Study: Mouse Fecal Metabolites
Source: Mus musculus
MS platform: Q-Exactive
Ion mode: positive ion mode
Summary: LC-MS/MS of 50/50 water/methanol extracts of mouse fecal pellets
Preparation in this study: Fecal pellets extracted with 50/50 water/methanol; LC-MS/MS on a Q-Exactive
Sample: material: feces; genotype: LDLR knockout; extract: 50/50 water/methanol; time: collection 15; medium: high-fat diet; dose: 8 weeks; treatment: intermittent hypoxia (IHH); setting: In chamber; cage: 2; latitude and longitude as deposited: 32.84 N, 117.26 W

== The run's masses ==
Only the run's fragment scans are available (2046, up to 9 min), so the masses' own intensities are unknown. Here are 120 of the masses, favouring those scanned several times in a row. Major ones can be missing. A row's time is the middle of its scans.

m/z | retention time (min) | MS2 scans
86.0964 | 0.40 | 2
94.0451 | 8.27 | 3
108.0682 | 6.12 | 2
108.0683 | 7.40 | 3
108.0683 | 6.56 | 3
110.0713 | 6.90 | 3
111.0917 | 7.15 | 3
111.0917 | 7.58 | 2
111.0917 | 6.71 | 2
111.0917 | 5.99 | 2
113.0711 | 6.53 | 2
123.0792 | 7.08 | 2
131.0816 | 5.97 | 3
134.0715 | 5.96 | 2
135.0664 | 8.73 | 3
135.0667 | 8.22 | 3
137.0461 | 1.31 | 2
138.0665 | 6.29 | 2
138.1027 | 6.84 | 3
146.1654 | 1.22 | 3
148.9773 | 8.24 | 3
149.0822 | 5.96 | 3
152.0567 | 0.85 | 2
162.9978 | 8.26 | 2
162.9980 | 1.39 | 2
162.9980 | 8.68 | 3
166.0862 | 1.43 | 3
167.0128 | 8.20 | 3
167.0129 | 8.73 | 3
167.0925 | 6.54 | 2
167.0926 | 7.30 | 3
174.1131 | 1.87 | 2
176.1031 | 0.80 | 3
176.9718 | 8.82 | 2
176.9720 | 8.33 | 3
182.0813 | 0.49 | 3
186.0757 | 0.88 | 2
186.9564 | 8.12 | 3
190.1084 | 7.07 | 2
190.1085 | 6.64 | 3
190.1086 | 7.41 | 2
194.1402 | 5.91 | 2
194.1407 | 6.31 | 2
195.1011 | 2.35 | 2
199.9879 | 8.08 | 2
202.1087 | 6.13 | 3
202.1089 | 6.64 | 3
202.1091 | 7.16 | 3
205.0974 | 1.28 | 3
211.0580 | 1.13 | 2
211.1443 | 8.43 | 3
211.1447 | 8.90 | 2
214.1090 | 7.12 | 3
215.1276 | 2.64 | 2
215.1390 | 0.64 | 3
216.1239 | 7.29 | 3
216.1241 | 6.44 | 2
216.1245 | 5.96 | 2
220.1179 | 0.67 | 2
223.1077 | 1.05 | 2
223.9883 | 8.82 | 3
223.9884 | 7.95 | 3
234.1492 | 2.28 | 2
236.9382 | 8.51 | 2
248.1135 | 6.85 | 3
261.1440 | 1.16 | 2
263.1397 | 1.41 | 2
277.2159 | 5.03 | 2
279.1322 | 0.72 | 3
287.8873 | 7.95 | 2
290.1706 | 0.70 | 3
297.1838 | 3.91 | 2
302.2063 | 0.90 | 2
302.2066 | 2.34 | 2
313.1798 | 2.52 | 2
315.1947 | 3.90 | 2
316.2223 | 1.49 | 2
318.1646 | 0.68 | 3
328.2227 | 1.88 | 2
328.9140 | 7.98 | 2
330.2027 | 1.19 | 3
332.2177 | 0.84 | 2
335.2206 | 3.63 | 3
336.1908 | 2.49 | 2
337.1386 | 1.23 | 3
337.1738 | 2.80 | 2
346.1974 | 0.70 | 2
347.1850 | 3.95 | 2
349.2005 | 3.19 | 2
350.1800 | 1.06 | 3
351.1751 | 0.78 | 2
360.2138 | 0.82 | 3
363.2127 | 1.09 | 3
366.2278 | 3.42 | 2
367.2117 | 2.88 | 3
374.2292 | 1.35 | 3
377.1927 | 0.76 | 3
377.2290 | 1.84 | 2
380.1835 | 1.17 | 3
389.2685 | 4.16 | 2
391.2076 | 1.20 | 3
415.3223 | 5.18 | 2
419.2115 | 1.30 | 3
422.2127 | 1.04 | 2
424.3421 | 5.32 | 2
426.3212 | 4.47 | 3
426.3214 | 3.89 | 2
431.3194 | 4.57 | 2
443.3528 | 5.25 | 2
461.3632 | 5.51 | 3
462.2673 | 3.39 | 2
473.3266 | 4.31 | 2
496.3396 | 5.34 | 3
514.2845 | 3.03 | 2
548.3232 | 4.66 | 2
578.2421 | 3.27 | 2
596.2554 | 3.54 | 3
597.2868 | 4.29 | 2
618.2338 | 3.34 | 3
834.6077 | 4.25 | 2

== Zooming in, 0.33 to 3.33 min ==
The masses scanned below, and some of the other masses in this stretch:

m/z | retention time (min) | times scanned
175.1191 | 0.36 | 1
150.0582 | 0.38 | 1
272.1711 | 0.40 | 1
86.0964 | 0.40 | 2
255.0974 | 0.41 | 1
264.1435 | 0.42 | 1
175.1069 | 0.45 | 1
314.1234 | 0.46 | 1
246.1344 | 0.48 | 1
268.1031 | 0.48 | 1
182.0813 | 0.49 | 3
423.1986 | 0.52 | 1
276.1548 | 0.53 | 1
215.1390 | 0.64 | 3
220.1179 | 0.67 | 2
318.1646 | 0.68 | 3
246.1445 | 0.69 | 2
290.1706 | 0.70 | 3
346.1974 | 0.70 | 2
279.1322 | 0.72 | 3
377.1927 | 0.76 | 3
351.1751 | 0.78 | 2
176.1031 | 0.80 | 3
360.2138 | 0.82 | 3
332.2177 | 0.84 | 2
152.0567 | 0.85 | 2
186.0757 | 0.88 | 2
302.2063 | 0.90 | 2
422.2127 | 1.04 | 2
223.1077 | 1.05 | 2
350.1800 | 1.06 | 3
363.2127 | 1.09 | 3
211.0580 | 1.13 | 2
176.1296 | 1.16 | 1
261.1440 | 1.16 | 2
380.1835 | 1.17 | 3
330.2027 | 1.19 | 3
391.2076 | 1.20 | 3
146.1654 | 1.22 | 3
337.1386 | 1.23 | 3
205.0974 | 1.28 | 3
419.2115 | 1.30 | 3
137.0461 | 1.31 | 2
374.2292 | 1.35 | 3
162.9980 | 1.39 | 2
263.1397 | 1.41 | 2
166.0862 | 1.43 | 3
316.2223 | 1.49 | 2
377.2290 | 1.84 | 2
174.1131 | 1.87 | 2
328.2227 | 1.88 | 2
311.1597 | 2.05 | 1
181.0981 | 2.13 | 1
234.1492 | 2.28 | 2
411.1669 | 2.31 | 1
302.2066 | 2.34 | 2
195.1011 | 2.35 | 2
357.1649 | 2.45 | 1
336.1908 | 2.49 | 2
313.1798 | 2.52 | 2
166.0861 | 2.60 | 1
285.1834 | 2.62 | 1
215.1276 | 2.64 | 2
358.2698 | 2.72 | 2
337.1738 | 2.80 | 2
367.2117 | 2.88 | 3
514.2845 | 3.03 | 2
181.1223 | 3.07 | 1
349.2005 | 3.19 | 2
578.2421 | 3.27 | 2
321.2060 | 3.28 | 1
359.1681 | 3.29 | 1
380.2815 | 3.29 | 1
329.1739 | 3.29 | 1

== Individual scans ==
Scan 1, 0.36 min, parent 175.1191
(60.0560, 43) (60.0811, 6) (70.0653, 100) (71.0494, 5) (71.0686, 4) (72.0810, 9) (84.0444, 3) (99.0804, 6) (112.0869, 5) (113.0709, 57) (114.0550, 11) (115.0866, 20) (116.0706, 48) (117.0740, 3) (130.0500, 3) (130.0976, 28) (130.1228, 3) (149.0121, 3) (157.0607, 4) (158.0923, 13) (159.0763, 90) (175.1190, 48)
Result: Composition C6H15N4O2+; not identified further. Estimated probability 1.00. Likely class: Carboxylic acids and derivatives. Possibly formed in the source.
Peak formulas, by exact mass: 60.0811: C3H10N+ loss of C3H5N3O2; 70.0653: C4H8N+ loss of C2H7N3O2; 71.0494: C4H7O+ loss of C2H8N4O; 72.0810: C4H10N+ loss of C2H5N3O2; 112.0869: C5H10N3+ loss of CH5NO2; 113.0709: C5H9N2O+ loss of CH6N2O; 114.0550: C5H8NO2+ loss of CH7N3; 115.0866: C5H11N2O+ loss of CH4N2O; 116.0706: C5H10NO2+ loss of CH5N3; 130.0976: C5H12N3O+ loss of CH3NO; 158.0923: C6H12N3O2+ loss of NH3; 175.1190: C6H15N4O2+ precursor

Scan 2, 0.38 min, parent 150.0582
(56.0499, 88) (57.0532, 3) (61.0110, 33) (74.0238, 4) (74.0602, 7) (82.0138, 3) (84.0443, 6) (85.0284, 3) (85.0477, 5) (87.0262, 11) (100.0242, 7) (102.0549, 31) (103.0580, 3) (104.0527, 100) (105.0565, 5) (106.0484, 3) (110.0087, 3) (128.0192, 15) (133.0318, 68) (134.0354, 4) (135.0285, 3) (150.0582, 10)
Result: Methionine, C5H11NO2S, [M+H]+, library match (level 2). SMILES CSCCC(N)C(=O)O.
Peak formulas, by exact mass: 56.0499: C3H6N+ loss of C2H6O2S; 61.0110: C2H5S+ loss of C3H7NO2; 74.0238: C2H4NO2+ loss of C3H8S; 74.0602: C3H8NO+ loss of C2H4OS; 84.0443: C4H6NO+; 85.0284: C4H5O2+; 87.0262: C4H7S+ loss of CH5NO2; 102.0549: C4H8NO2+ loss of CH4S; 104.0527: C4H10NS+ loss of CH2O2; 133.0318: C5H9O2S+ loss of NH3; 150.0582: C5H12NO2S+ precursor

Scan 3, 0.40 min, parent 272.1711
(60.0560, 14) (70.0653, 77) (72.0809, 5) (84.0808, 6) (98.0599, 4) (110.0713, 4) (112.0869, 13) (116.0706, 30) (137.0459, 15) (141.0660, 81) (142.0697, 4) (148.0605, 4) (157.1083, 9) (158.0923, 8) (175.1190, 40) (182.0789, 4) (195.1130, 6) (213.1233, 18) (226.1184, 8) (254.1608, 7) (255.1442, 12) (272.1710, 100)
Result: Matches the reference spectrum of Prolylarginine. Formula C11H21N5O3, ion [M+H]+, structure N=C(N)NCCCC(NC(=O)C1CCCN1)C(=O)O. Compound class: Organic acids and derivatives / Carboxylic acids and derivatives.
Peak formulas, by exact mass: 70.0653: C4H8N+ pyrrolinium (proline/pyrrolidine immonium); 72.0809: C4H10N+ (*C1CCCN1); 84.0808: C5H10N+ loss of C6H12N4O3; 98.0599: C5H8NO+ (*C(=O)C1CCCN1); 110.0713: C5H8N3+ loss of C6H14N2O3; 112.0869: C5H10N3+ loss of C6H12N2O3; 116.0706: C5H10NO2+ loss of C6H12N4O; 141.0660: C6H9N2O2+ loss of C5H13N3O; 157.1083: C6H13N4O+ loss of C5H9NO2; 158.0923: C6H12N3O2+ (*C(CCCNC(=N)N)C(=O)O); 175.1190: C6H15N4O2+ (*NC(CCCNC(=N)N)C(=O)O); 195.1130: C10H15N2O2+ loss of CH7N3O; 213.1233: C10H17N2O3+ (*CCCC(NC(=O)C1CCCN1)C(=O)O); 226.1184: C10H16N3O3+ loss of CH6N2; 254.1608: C11H20N5O2+ loss of H2O; 255.1442: C11H19N4O3+ loss of NH3; 272.1710: C11H22N5O3+ precursor

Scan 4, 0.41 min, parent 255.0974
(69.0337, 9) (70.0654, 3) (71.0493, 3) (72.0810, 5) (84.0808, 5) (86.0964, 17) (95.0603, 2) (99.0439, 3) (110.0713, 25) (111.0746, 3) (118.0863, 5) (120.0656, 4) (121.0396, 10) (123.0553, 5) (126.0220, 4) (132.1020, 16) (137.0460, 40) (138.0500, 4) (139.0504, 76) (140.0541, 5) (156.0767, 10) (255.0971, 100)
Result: Composition C11H15N2O5+; not identified further. Estimated probability 0.97.
Peak formulas, by exact mass: 69.0337: C4H5O+ loss of C7H10N2O4; 71.0493: C4H7O+ loss of C7H8N2O4; 72.0810: C4H10N+ loss of C7H5NO5; 84.0808: C5H10N+ loss of C6H5NO5; 86.0964: C5H12N+ loss of C6H3NO5; 99.0439: C5H7O2+ loss of C6H8N2O3; 118.0863: C5H12NO2+ loss of C6H3NO3; 120.0656: C4H10NO3+ loss of C7H5NO2; 121.0396: C6H5N2O+ loss of C5H10O4; 123.0553: C6H7N2O+ loss of C5H8O4; 137.0460: C7H7NO2+•; 139.0504: C6H7N2O2+ loss of C5H8O3; 255.0971: C11H15N2O5+ precursor

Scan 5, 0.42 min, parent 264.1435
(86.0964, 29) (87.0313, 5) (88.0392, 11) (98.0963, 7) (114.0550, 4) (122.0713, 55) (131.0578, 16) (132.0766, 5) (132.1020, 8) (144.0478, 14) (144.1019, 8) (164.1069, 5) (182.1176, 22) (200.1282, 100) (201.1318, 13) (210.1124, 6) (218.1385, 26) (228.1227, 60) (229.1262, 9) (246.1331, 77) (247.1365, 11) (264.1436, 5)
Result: Ion C11H22NO6+, likely [M+H]+ of C11H21NO6; structure open. Estimated probability 0.99. Likely class: Carboxylic acids and derivatives.
Peak formulas, by exact mass: 86.0964: C5H12N+ loss of C6H10O6; 88.0392: C3H6NO2+ loss of C8H16O4; 98.0963: C6H12N+ loss of C5H10O6; 132.1020: C6H14NO2+ loss of C5H8O4; 144.1019: C7H14NO2+ loss of C4H8O4; 164.1069: C10H14NO+; 182.1176: C10H16NO2+; 200.1282: C10H18NO3+ loss of CH2O2 + H2O; 210.1124: C11H16NO3+ loss of 3 H2O; 218.1385: C10H20NO4+ loss of CH2O2; 228.1227: C11H18NO4+ loss of 2 H2O; 246.1331: C11H20NO5+ loss of H2O; 264.1436: C11H22NO6+ precursor
Ranked candidates for C11H21NO6 [M+H]+: CC(C)CC(NCC(=O)C(O)C(O)CO)C(=O)O: 19%; CC(C)CC(NCC1(O)OCC(O)C1O)C(=O)O (in silico): 6%; none of these: 75%

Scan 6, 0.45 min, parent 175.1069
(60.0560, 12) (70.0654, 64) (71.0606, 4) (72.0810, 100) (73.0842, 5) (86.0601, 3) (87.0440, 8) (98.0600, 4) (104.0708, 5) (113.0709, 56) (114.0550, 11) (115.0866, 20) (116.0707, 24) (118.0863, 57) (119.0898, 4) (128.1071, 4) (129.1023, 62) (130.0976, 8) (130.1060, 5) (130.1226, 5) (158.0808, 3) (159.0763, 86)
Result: [M+H]+ of C7H14N2O3. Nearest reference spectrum Gly-Val, CC(C)C(NC(=O)CN)C(=O)O; the fit is partial, so an isomer is as likely.
Peak formulas, by exact mass: 70.0654: C4H8N+ loss of C3H7NO3; 72.0810: C4H10N+ loss of C3H5NO3; 87.0440: C4H7O2+ loss of C3H8N2O; 98.0600: C5H8NO+ loss of C2H7NO2; 104.0708: C4H10NO2+ loss of C3H5NO; 113.0709: C5H9N2O+ loss of C2H6O2; 114.0550: C5H8NO2+ loss of C2H7NO; 115.0866: C5H11N2O+ loss of C2H4O2; 116.0707: C5H10NO2+ loss of C2H5NO; 118.0863: C5H12NO2+ loss of C2H3NO; 129.1023: C6H13N2O+ loss of CH2O2; 159.0763: C6H11N2O3+ loss of CH4

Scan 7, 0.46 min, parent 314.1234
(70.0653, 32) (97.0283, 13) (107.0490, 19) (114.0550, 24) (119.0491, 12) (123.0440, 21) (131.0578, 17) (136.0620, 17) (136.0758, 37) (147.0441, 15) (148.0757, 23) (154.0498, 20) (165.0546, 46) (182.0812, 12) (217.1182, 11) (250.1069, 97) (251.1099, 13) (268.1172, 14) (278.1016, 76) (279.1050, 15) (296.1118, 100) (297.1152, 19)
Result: Ion C14H20NO7+, likely [M+H]+ of C14H19NO7; structure open. Estimated probability 0.99. Likely class: Carboxylic acids and derivatives.
Peak formulas, by exact mass: 70.0653: C4H8N+; 97.0283: C5H5O2+; 107.0490: C7H7O+; 114.0550: C5H8NO2+; 119.0491: C8H7O+ loss of C6H13NO6; 123.0440: C7H7O2+ loss of C7H13NO5; 136.0758: C8H10NO+ loss of C6H10O6; 147.0441: C9H7O2+ loss of C5H13NO5; 148.0757: C9H10NO+ loss of C5H10O6; 154.0498: C7H8NO3+ loss of C7H12O4; 165.0546: C9H9O3+ loss of C5H11NO4; 182.0812: C9H12NO3+ loss of C5H8O4; 250.1069: C13H16NO4+ loss of CH2O2 + H2O; 268.1172: C13H18NO5+ loss of CH2O2; 278.1016: C14H16NO5+ loss of 2 H2O; 296.1118: C14H18NO6+ loss of H2O
Ranked candidates for C14H19NO7 [M+H]+: O=C(O)C(Cc1ccc(O)cc1)NCC1(O)OCC(O)C1O (in silico): 13%; O=C(O)C(Cc1ccc(O)cc1)NCC(=O)C(O)C(O)CO (in silico): 6%; none of these: 81%

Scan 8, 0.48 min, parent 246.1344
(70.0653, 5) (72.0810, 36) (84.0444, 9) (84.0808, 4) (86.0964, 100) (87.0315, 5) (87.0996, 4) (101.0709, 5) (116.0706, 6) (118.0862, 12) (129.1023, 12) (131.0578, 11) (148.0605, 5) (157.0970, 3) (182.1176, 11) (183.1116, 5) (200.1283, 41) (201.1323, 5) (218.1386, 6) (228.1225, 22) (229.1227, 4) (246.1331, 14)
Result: Comes out with scan 5, and together they fit one molecule, C11H21NO6, as [M+H]+ there and [M+H-H2O]+ here. That would make the ion C11H20NO5+.
Peak formulas, by exact mass: 70.0653: C4H8N+ loss of C7H12O5; 72.0810: C4H10N+ loss of C7H10O5; 84.0444: C4H6NO+ loss of C7H14O4; 86.0964: C5H12N+ loss of C6H8O5; 116.0706: C5H10NO2+ loss of C6H10O3; 118.0862: C5H12NO2+ loss of C6H8O3; 148.0605: C5H10NO4+ loss of C6H10O; 182.1176: C10H16NO2+ loss of CH2O2 + H2O; 200.1283: C10H18NO3+ loss of CH2O2; 218.1386: C10H20NO4+ loss of CO; 228.1225: C11H18NO4+ loss of H2O; 246.1331: C11H20NO5+ precursor

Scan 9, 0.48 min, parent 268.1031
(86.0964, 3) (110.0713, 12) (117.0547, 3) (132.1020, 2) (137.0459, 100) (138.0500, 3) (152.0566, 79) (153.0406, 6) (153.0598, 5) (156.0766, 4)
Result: Ion C10H14N5O4+, likely [M+H]+ of C10H13N5O4; structure open. Estimated probability 0.98. Likely class: Purine nucleosides.
Peak formulas, by exact mass: 110.0713: C5H8N3+ loss of C5H6N2O4; 137.0459: C5H5N4O+ loss of C5H9NO3; 152.0566: C5H6N5O+ loss of C5H8O3; 153.0406: C5H5N4O2+ loss of C5H9NO2
Ranked candidates for C10H13N5O4 [M+H]+: 2'-Deoxyguanosine, N=c1nc(O)c2ncn(C3CC(O)C(CO)O3)c2[nH]1: 14%; none of these: 86%

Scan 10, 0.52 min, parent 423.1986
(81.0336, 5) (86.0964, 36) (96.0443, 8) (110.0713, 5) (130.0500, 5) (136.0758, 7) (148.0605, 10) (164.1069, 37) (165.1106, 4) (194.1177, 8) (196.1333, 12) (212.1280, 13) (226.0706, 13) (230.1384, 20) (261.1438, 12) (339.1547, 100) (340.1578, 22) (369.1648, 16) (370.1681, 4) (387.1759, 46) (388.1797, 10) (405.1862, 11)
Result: Ion C17H31N2O10+, likely [M+H]+ of C17H30N2O10; structure open. Estimated probability 0.96. Likely class: Carboxylic acids and derivatives.
Peak formulas, by exact mass: 81.0336: C5H5O+; 86.0964: C5H12N+; 96.0443: C5H6NO+; 130.0500: C5H8NO3+; 136.0758: C8H10NO+; 148.0605: C5H10NO4+; 164.1069: C10H14NO+; 194.1177: C11H16NO2+; 196.1333: C11H18NO2+; 212.1280: C11H18NO3+; 226.0706: C10H12NO5+; 230.1384: C11H20NO4+ loss of C6H11NO6; 261.1438: C11H21N2O5+ loss of C6H10O5; 339.1547: C16H23N2O6+; 369.1648: C17H25N2O7+ loss of 3 H2O; 387.1759: C17H27N2O8+ loss of 2 H2O; 405.1862: C17H29N2O9+ loss of H2O
Ranked candidates for C17H30N2O10 [M+H]+: N-Fructosyl isoleucylglutamate, CCC(C)C(NCC1(O)OCC(O)C(O)C1O)C(=O)NC(CCC(=O)O)C(=O)O: 14%; CC(C)CC(NCC(=O)C(O)C(O)C(O)CO)C(=O)NC(CCC(=O)O)C(=O)O (in silico): 10%; none of these: 76%

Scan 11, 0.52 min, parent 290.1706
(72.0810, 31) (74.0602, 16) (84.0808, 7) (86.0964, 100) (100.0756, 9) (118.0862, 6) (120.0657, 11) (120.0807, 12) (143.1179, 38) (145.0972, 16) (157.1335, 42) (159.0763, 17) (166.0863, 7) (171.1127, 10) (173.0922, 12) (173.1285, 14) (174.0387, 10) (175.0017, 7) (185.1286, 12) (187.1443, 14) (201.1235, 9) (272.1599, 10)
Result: Ion C12H24N3O5+, likely [M+H]+ of C12H23N3O5; structure open. Estimated probability 0.99.
Peak formulas, by exact mass: 72.0810: C4H10N+; 74.0602: C3H8NO+; 84.0808: C5H10N+; 86.0964: C5H12N+; 100.0756: C5H10NO+ loss of C7H14N2O4; 118.0862: C5H12NO2+ loss of C7H12N2O3; 120.0657: C4H10NO3+ loss of C8H14N2O2; 120.0807: C8H10N+; 143.1179: C7H15N2O+ loss of C5H9NO4; 145.0972: C6H13N2O2+ loss of C6H11NO3; 157.1335: C8H17N2O+ loss of C4H7NO4; 159.0763: C6H11N2O3+ loss of C6H13NO2; 166.0863: C9H12NO2+; 171.1127: C8H15N2O2+ loss of C4H9NO3; 173.0922: C7H13N2O3+ loss of C5H11NO2; 173.1285: C8H17N2O2+ loss of C4H7NO3; 174.0387: C6H8NO5+ loss of C6H16N2; 185.1286: C9H17N2O2+ loss of C3H7NO3; 187.1443: C9H19N2O2+ loss of C3H5NO3; 201.1235: C9H17N2O3+ loss of C3H7NO2; 272.1599: C12H22N3O4+ loss of H2O
Ranked candidates for C12H23N3O5 [M+H]+: Leu-Ala-Ser, CC(C)CC(N)C(=O)NC(C)C(=O)NC(CO)C(=O)O: 15%; none of these: 85%

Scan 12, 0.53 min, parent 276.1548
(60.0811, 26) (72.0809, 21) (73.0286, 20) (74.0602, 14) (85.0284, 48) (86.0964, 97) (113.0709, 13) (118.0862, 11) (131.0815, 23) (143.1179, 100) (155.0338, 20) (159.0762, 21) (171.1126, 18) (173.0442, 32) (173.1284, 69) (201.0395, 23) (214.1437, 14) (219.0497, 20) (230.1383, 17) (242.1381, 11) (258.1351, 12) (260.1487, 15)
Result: Ion C11H22N3O5+, likely [M+H]+ of C11H21N3O5; structure open. Estimated probability 0.98.
Peak formulas, by exact mass: 60.0811: C3H10N+; 72.0809: C4H10N+; 73.0286: C3H5O2+; 74.0602: C3H8NO+; 85.0284: C4H5O2+ loss of C7H17N3O3; 86.0964: C5H12N+ loss of C6H10N2O5; 113.0709: C5H9N2O+ loss of C6H13NO4; 118.0862: C5H12NO2+ loss of C6H10N2O3; 131.0815: C5H11N2O2+ loss of C6H11NO3; 143.1179: C7H15N2O+ loss of C4H7NO4; 159.0762: C6H11N2O3+ loss of C5H11NO2; 171.1126: C8H15N2O2+ loss of C3H7NO3; 173.0442: C7H9O5+ loss of C4H13N3; 173.1284: C8H17N2O2+ loss of C3H5NO3
Ranked candidates for C11H21N3O5 [M+H]+: Gly-Ile-Ser, CCC(C)C(NC(=O)CN)C(=O)NC(CO)C(=O)O: 8%; Gly-Leu-Ser, CC(C)CC(NC(=O)CN)C(=O)NC(CO)C(=O)O: 4%; none of these: 88%

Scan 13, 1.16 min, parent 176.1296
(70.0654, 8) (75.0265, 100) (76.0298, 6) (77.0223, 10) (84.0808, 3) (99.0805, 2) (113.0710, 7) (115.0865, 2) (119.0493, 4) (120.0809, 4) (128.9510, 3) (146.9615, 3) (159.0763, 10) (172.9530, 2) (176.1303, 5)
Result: Ion formula probably C8H19N2S+. The selected precursor is its M+1 isotope peak. Estimated probability 0.70.

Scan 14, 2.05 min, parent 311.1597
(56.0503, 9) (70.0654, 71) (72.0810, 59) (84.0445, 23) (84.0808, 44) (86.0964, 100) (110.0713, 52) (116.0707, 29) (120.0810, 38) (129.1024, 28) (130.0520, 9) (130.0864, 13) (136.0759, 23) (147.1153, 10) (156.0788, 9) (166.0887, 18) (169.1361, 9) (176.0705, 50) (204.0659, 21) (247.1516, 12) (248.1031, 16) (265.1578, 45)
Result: Ion formula probably C15H23N2O5+. This spectrum alone may not be enough to confirm it. Estimated probability 0.73.
Peak formulas, by exact mass: 56.0503: C3H6N+; 70.0654: C4H8N+; 72.0810: C4H10N+; 84.0445: C4H6NO+; 84.0808: C5H10N+; 86.0964: C5H12N+; 116.0707: C5H10NO2+ loss of C10H13NO3; 120.0810: C8H10N+ loss of C7H13NO5; 129.1024: C6H13N2O+ loss of C9H10O4; 130.0864: C6H12NO2+ loss of C9H11NO3; 136.0759: C8H10NO+ loss of C7H13NO4; 176.0705: C10H10NO2+ loss of C5H13NO3; 248.1031: C14H16O4+•

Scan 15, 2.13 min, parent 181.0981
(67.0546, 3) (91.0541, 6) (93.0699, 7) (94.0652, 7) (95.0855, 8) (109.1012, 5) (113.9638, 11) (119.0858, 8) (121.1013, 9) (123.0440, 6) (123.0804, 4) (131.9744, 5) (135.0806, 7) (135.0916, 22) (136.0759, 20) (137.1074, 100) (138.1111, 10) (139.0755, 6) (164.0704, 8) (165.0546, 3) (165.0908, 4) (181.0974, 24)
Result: Composition C9H13N2O2+; not identified further. This scan alone may not settle the call. Estimated probability 0.93.
Peak formulas, by exact mass: 91.0541: C7H7+ loss of C2H6N2O2; 93.0699: C7H9+ loss of C2H4N2O2; 94.0652: C6H8N+ loss of C3H5NO2; 95.0855: C7H11+ loss of C2H2N2O2; 109.1012: C8H13+ loss of CN2O2; 123.0440: C7H7O2+ loss of C2H6N2; 123.0804: C8H11O+ loss of CH2N2O; 135.0916: C8H11N2+ loss of CH2O2; 136.0759: C8H10NO+ loss of CH3NO; 137.1074: C8H13N2+ loss of CO2; 139.0755: C8H11O2+ loss of CH2N2; 164.0704: C9H10NO2+ loss of NH3; 181.0974: C9H13N2O2+ precursor

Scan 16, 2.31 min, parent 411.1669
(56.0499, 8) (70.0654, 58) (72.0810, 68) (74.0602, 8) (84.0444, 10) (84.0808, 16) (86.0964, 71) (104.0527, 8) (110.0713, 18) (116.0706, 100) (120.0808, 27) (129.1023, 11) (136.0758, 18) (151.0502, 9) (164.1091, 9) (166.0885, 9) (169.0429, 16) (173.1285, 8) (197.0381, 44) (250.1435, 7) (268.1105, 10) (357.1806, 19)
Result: Low-mass fragments fit 120.0808 C8H10N+, 116.0706 C5H10NO2+, 86.0964 C5H12N+, 84.0808 C5H10N+, 84.0444 C4H6NO+, 74.0602 C3H8NO+, 72.0810 C4H10N+, 70.0654 C4H8N+, 56.0499 C3H6N+. Possible markers: 120.0808 (phenylalanine immonium), 86.0964 (leucine or isoleucine immonium), 84.0808 (lysine or pipecolate immonium).

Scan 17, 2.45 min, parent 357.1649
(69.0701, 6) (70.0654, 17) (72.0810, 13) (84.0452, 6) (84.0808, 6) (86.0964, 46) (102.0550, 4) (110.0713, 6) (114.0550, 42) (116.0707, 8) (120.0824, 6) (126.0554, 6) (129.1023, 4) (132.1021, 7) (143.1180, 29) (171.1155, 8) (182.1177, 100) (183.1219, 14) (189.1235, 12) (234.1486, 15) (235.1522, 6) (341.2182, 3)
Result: Low-mass fragments fit 116.0707 C5H10NO2+, 114.0550 C5H8NO2+, 86.0964 C5H12N+, 84.0808 C5H10N+, 84.0452 C4H6NO+, 72.0810 C4H10N+, 70.0654 C4H8N+, 69.0701 C5H9+. Possible markers: 86.0964 (leucine or isoleucine immonium), 70.0654 (proline immonium).

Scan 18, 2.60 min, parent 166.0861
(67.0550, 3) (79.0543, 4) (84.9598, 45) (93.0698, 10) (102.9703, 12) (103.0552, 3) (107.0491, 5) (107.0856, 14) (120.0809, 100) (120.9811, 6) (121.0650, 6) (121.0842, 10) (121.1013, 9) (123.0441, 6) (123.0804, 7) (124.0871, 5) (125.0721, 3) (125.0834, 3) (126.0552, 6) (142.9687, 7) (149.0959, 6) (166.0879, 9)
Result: Likely Phenylalanine, NC(Cc1ccccc1)C(=O)O (C9H11NO2, [M+H]+). Estimated probability 0.80.
Peak formulas, by exact mass: 79.0543: C6H7+ (*c1ccccc1); 93.0698: C7H9+ (*Cc1ccccc1); 107.0491: C7H7O+ loss of C2H5NO; 107.0856: C8H11+ loss of CHNO2; 120.0809: C8H10N+ phenylalanine immonium; 121.0650: C8H9O+ loss of CH3NO; 123.0441: C7H7O2+ loss of C2H5N; 123.0804: C8H11O+ loss of HNCO; 126.0552: C6H8NO2+ loss of C3H4; 166.0879: C9H12NO2+ precursor
Ranked candidates for C9H11NO2 [M+H]+: Phenylalanine, NC(Cc1ccccc1)C(=O)O: 80%; none of these: 20%

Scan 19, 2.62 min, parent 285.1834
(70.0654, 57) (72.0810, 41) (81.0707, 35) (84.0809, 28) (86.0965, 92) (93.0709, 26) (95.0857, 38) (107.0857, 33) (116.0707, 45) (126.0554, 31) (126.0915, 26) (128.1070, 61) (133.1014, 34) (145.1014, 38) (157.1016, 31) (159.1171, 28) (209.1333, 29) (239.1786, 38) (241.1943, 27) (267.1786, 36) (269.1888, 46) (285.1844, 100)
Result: Precursor loses CO2 to 241.1943, CH2O2 to 239.1786. Low-mass fragments fit 159.1171 C12H15+, 157.1016 C12H13+, 145.1014 C11H13+, 133.1014 C10H13+, 107.0857 C8H11+, 95.0857 C7H11+, 93.0709 C7H9+, 86.0965 C5H12N+, 84.0809 C5H10N+, 81.0707 C6H9+, 72.0810 C4H10N+, 70.0654 C4H8N+. Possible markers: 86.0965 (leucine or isoleucine immonium), 84.0809 (lysine or pipecolate immonium), 70.0654 (proline immonium).

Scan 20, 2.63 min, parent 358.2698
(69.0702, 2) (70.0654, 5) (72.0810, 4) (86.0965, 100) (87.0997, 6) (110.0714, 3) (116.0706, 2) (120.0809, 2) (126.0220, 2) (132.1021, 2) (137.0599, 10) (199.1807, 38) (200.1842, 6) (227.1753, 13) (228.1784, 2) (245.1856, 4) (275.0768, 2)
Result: Ion C18H36N3O4+, likely [M+H]+ of C18H35N3O4; structure open. Estimated probability 0.97.
Peak formulas, by exact mass: 70.0654: C4H8N+; 72.0810: C4H10N+; 86.0965: C5H12N+; 137.0599: C8H9O2+; 199.1807: C11H23N2O+ loss of C7H13NO3; 227.1753: C12H23N2O2+ loss of C6H13NO2; 245.1856: C12H25N2O3+ loss of C6H11NO
Ranked candidates for C18H35N3O4 [M+H]+: Leu-leu-leu, CC(C)CC(N)C(=O)NC(CC(C)C)C(=O)NC(CC(C)C)C(=O)O: 15%; Ile-Ile-Ile, CCC(C)C(N)C(=O)NC(C(=O)NC(C(=O)O)C(C)CC)C(C)CC: 4%; none of these: 81%

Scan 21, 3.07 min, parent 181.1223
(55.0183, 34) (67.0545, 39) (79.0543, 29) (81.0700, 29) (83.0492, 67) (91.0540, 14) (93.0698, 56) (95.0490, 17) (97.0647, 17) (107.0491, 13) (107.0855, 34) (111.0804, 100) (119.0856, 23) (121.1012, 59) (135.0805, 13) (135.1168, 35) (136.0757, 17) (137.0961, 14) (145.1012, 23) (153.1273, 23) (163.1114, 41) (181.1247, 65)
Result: [M+H]+ of C11H16O2. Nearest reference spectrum Dihydroactinidiolide, CC1(C)CCCC2(C)OC(=O)C=C12; the fit is partial, so an isomer is as likely.
Peak formulas, by exact mass: 55.0183: C3H3O+ loss of C8H14O; 67.0545: C5H7+ loss of C6H10O2; 79.0543: C6H7+ loss of C5H10O2; 81.0700: C6H9+ loss of C5H8O2; 91.0540: C7H7+ loss of C4H10O2; 93.0698: C7H9+ loss of C4H8O2; 95.0490: C6H7O+ loss of C5H10O; 97.0647: C6H9O+ loss of C5H8O; 107.0491: C7H7O+ loss of C4H10O; 107.0855: C8H11+ loss of C3H6O2; 111.0804: C7H11O+ loss of C4H6O; 119.0856: C9H11+ loss of C2H6O2; 121.1012: C9H13+ loss of C2H4O2; 135.1168: C10H15+ loss of CH2O2; 145.1012: C11H13+ loss of 2 H2O; 163.1114: C11H15O+ loss of H2O

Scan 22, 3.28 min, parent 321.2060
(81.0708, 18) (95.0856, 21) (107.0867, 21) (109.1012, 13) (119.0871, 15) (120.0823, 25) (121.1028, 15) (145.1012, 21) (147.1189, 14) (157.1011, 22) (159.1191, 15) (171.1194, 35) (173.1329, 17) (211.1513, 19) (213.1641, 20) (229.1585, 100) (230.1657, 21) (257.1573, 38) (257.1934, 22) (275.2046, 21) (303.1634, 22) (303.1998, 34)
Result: Low-mass fragments fit 173.1329 C13H17+, 157.1011 C12H13+, 145.1012 C11H13+, 109.1012 C8H13+, 107.0867 C8H11+, 95.0856 C7H11+, 81.0708 C6H9+.

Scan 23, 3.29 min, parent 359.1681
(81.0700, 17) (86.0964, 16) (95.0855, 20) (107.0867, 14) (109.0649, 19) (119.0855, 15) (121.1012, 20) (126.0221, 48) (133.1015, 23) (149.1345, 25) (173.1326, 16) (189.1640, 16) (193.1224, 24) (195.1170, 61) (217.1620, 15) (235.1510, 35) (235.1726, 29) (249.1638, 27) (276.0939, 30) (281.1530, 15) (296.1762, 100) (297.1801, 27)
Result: Low-mass fragments fit 173.1326 C13H17+, 133.1015 C10H13+, 121.1012 C9H13+, 119.0855 C9H11+, 107.0867 C8H11+, 95.0855 C7H11+, 86.0964 C5H12N+, 81.0700 C6H9+. Possible markers: 86.0964 (leucine or isoleucine immonium).

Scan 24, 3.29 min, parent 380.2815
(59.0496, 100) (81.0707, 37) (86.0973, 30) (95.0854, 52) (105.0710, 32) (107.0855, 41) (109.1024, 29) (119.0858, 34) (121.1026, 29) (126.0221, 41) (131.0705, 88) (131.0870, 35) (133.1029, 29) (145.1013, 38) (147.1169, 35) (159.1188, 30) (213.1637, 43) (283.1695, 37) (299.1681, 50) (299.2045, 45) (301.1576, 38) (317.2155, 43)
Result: Ion formula probably C22H38NO4+. Some main peaks are unassigned, so the spectrum may be mixed.

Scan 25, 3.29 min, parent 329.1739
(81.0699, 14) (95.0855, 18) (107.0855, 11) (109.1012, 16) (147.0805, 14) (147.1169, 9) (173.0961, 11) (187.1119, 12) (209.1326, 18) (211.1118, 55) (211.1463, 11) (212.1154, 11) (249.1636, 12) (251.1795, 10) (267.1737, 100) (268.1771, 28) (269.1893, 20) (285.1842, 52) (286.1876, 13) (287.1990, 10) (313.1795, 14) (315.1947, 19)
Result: Ion formula probably C20H25O4+. Estimated probability 0.53.
Peak formulas, by exact mass: 81.0699: C6H9+; 95.0855: C7H11+; 107.0855: C8H11+; 109.1012: C8H13+; 147.0805: C10H11O+ loss of C10H14O3; 147.1169: C11H15+ loss of C9H10O4; 173.0961: C12H13O+ loss of C8H12O3; 187.1119: C13H15O+ loss of C7H10O3; 209.1326: C16H17+ loss of C4H8O4; 211.1118: C15H15O+ loss of C5H10O3; 249.1636: C19H21+ loss of CH4O4; 251.1795: C19H23+ loss of CH2O4; 267.1737: C19H23O+ loss of CH2O3; 285.1842: C19H25O2+ loss of CO2

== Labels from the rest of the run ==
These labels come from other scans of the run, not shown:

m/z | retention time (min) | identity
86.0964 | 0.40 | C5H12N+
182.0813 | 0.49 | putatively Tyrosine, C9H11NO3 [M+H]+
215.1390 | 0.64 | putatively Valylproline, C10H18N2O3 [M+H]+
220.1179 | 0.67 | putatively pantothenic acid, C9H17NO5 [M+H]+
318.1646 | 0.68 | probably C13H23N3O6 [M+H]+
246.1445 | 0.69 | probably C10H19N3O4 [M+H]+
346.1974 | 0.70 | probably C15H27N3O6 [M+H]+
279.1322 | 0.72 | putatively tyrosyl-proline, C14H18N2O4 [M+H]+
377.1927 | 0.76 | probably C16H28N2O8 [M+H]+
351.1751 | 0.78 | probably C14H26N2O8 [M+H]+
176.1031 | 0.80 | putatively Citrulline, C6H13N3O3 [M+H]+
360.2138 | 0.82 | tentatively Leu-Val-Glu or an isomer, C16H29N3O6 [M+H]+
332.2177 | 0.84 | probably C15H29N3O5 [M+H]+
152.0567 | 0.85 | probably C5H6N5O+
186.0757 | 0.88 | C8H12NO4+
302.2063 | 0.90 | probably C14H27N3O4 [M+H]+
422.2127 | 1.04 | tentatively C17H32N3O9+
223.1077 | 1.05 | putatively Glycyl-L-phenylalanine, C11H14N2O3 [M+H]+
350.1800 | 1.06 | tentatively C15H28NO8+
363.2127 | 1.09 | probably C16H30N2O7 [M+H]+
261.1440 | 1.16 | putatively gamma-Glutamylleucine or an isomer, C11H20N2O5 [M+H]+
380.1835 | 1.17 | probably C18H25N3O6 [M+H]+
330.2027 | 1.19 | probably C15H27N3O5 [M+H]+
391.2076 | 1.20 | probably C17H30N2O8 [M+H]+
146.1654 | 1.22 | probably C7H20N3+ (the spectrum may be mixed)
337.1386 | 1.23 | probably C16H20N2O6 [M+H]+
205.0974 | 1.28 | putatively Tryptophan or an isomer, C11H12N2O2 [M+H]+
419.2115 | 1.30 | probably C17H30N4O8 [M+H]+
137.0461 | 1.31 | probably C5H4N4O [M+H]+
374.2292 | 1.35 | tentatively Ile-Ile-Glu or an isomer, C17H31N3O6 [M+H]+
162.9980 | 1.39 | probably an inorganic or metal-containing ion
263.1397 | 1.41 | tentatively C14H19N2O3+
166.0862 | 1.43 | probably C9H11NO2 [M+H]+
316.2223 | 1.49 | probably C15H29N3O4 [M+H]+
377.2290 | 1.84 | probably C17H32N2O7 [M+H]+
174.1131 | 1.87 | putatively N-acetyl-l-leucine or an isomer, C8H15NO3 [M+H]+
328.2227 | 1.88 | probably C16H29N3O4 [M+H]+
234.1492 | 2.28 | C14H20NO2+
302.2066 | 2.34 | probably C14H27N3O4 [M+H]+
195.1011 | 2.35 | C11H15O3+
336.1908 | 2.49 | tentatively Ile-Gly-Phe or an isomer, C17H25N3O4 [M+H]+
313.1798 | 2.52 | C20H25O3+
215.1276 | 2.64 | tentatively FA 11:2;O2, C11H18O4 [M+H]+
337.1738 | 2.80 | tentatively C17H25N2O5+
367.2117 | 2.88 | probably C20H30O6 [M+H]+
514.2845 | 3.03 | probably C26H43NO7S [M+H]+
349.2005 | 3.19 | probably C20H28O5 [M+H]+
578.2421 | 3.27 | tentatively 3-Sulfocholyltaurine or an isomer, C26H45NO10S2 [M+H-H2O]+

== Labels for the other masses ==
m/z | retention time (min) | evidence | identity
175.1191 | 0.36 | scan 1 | C6H15N4O2+
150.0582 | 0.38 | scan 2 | putatively Methionine, C5H11NO2S [M+H]+
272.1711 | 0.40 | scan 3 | putatively Prolylarginine, C11H21N5O3 [M+H]+
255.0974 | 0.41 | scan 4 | C11H15N2O5+
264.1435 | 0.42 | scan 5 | probably C11H21NO6 [M+H]+
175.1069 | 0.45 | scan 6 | tentatively Gly-Val or an isomer, C7H14N2O3 [M+H]+
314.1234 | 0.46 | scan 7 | probably C14H19NO7 [M+H]+
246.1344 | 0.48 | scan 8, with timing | probably [M+H-H2O]+ of the molecule that gives 264.1435 (C11H21NO6)
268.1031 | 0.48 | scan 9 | probably C10H13N5O4 [M+H]+
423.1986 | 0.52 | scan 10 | probably C17H30N2O10 [M+H]+
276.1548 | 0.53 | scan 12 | probably C11H21N3O5 [M+H]+
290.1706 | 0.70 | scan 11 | probably C12H23N3O5 [M+H]+
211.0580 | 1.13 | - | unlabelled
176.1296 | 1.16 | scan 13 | perhaps an isotope peak of C8H19N2S+
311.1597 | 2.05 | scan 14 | tentatively C15H23N2O5+
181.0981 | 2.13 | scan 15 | probably C9H13N2O2+
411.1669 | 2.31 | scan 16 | unlabelled
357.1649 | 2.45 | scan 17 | unlabelled
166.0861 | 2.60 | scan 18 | likely Phenylalanine, C9H11NO2 [M+H]+
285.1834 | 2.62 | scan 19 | unlabelled
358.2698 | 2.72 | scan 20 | probably C18H35N3O4 [M+H]+
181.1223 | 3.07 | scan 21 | tentatively Dihydroactinidiolide or an isomer, C11H16O2 [M+H]+
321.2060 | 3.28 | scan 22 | unlabelled
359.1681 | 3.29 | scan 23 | unlabelled
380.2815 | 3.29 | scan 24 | tentatively C22H38NO4+ (the spectrum may be mixed)
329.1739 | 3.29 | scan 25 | tentatively C20H25O4+

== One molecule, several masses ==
- At 0.42 min, 2 masses probably come from one molecule, C11H21NO6: 264.1435 [M+H]+ and 246.1344 [M+H-H2O]+.